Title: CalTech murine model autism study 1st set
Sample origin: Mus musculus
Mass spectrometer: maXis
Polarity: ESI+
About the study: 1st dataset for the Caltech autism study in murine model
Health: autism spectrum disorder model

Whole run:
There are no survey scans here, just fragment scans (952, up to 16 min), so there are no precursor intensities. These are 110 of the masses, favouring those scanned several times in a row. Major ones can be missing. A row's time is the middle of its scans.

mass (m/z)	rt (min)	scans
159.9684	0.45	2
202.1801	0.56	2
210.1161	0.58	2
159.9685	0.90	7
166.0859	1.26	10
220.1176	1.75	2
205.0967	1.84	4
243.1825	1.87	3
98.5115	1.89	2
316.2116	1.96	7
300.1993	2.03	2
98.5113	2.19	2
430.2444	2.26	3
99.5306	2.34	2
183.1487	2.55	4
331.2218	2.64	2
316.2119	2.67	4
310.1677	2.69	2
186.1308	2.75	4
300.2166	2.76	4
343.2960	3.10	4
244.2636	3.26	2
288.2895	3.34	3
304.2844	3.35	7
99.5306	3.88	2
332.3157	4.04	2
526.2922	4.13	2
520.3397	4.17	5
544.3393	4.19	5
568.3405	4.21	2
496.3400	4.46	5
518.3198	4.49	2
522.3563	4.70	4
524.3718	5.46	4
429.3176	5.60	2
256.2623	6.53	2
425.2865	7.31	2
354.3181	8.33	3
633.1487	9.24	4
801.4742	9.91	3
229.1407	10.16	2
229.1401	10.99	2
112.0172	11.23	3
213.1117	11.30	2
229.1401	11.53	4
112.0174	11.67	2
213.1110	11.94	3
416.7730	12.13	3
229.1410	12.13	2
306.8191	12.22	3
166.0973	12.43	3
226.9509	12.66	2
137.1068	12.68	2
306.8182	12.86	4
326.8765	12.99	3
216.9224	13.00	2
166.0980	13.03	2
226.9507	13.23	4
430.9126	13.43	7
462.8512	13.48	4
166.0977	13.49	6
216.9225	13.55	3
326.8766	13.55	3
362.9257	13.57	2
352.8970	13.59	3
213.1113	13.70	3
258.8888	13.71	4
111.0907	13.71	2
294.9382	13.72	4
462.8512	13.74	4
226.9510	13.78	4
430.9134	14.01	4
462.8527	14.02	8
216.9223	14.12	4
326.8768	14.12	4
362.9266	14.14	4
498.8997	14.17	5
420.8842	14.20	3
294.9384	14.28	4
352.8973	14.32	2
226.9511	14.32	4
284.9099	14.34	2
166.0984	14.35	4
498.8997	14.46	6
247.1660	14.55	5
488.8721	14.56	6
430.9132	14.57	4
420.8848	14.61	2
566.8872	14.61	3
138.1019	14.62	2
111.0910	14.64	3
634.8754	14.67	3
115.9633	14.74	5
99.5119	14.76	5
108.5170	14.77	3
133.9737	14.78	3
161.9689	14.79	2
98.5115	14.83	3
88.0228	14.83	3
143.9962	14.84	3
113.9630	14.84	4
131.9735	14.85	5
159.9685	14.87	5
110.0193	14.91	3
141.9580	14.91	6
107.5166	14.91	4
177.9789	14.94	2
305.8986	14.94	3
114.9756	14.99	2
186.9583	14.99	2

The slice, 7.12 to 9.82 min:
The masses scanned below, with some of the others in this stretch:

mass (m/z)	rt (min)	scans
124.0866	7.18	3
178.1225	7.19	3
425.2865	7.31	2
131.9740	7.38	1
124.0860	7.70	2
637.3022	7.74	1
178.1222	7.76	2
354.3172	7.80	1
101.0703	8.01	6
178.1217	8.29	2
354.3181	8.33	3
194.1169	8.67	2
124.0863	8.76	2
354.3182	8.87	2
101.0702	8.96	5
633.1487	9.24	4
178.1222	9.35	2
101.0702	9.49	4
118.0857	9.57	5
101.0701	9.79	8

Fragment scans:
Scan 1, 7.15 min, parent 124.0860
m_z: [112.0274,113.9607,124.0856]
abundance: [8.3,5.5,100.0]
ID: Best ion formula, uncertain: C6H10N3+. This scan alone may not settle the call.

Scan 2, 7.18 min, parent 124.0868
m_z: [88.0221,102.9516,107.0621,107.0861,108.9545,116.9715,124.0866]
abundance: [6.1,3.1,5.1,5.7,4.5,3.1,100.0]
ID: Ion C6H10N3+, likely [M+H]+ of C6H9N3; structure open.

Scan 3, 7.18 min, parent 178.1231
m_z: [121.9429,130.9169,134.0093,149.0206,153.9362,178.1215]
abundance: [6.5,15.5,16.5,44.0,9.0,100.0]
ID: Best ion formula, uncertain: C11H16NO+.

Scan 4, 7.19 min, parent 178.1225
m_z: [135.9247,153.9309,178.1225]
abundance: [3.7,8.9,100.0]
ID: Best ion formula, uncertain: C11H16NO+. This scan alone may not settle the call.

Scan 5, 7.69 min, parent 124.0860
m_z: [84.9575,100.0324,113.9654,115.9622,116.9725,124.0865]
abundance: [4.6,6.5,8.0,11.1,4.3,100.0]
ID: Best ion formula, uncertain: C6H10N3+. This scan alone may not settle the call.

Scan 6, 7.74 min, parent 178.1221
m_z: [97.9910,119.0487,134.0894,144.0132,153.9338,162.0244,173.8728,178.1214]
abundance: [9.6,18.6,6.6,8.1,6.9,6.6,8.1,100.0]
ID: Best ion formula, uncertain: C11H16NO+.

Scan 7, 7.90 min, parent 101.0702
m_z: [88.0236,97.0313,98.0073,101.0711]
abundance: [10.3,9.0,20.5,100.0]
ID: Ion C4H9N2O+, likely [M+H]+ of C4H8N2O; structure open.

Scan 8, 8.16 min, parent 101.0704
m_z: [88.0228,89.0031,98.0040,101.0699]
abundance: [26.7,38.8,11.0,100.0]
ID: Best ion formula, uncertain: C4H9N2O+. This scan alone may not settle the call.

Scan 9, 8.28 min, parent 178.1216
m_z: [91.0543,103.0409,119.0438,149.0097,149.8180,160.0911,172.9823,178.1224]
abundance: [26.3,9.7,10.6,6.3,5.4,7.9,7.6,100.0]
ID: Ion C11H16NO+, likely [M+H]+ of C11H15NO; structure open.

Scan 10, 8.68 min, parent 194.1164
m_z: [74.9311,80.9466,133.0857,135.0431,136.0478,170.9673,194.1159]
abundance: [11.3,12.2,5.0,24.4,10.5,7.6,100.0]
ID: Best ion formula, uncertain: C11H16NO2+.

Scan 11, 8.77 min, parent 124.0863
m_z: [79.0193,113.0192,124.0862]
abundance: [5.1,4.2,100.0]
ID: Best ion formula, uncertain: C6H10N3+. This scan alone may not settle the call.

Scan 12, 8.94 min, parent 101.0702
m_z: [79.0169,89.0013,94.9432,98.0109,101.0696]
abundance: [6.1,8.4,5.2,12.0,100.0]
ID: Best ion formula, uncertain: C4H9N2O+.

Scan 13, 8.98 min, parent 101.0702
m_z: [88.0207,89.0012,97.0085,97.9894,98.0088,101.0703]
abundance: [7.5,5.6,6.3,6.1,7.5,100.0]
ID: Best ion formula, uncertain: C4H9N2O+.

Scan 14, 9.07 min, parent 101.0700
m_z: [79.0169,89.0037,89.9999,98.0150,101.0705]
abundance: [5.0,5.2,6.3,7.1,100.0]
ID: Best ion formula, uncertain: C4H9N2O+. This scan alone may not settle the call.

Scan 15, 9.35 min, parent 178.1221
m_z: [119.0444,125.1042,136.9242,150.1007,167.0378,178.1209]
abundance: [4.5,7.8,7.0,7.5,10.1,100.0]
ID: Best ion formula, uncertain: C11H16NO+.

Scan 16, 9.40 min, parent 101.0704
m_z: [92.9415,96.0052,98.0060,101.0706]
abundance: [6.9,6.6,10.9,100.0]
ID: Best ion formula, uncertain: C4H9N2O+.

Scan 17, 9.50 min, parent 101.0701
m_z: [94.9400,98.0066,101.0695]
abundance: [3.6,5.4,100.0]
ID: Ion formula C4H9N2O+; adduct and structure open. This scan alone may not settle the call.

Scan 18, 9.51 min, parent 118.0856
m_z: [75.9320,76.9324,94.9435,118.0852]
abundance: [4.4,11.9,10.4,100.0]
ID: Best ion formula, uncertain: C5H12NO2+.

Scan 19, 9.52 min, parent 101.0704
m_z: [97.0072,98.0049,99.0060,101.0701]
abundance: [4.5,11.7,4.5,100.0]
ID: Best ion formula, uncertain: C4H9N2O+.

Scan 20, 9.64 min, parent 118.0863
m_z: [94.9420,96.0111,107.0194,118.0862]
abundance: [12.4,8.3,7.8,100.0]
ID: Ion formula C5H12NO2+; adduct and structure open.

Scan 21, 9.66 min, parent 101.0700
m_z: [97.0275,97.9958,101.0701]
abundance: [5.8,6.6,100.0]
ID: Best ion formula, uncertain: C4H9N2O+. This scan alone may not settle the call.

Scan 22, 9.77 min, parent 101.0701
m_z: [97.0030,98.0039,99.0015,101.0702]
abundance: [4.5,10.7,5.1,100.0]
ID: Ion formula C4H9N2O+; adduct and structure open. This scan alone may not settle the call.

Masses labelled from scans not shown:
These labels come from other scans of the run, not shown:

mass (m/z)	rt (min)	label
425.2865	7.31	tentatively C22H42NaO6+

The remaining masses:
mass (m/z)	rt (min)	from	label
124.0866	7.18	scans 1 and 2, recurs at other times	probably C6H9N3 [M+H]+ (perhaps background, or a peak's tail)
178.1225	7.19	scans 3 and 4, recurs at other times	tentatively C11H16NO+ (perhaps background, or a peak's tail)
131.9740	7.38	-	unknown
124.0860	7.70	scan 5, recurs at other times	tentatively C6H10N3+ (perhaps background, or a peak's tail)
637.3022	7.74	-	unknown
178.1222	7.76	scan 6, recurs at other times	tentatively C11H16NO+ (perhaps background, or a peak's tail)
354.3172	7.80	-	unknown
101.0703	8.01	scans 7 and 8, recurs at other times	probably C4H8N2O [M+H]+ (perhaps background, or a peak's tail)
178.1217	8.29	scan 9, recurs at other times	probably C11H15NO [M+H]+ (perhaps background, or a peak's tail)
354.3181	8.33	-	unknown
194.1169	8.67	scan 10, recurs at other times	tentatively C11H16NO2+ (perhaps background, or a peak's tail)
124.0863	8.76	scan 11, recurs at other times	tentatively C6H10N3+ (perhaps background, or a peak's tail)
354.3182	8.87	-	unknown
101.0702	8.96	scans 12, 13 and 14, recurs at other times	tentatively C4H9N2O+ (perhaps background, or a peak's tail)
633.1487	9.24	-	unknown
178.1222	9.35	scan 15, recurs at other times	tentatively C11H16NO+ (perhaps background, or a peak's tail)
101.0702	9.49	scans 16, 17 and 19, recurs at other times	tentatively C4H9N2O+ (perhaps background, or a peak's tail)
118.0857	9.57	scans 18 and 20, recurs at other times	tentatively C5H12NO2+ (perhaps background, or a peak's tail)
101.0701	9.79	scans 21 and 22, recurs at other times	tentatively C4H9N2O+ (perhaps background, or a peak's tail)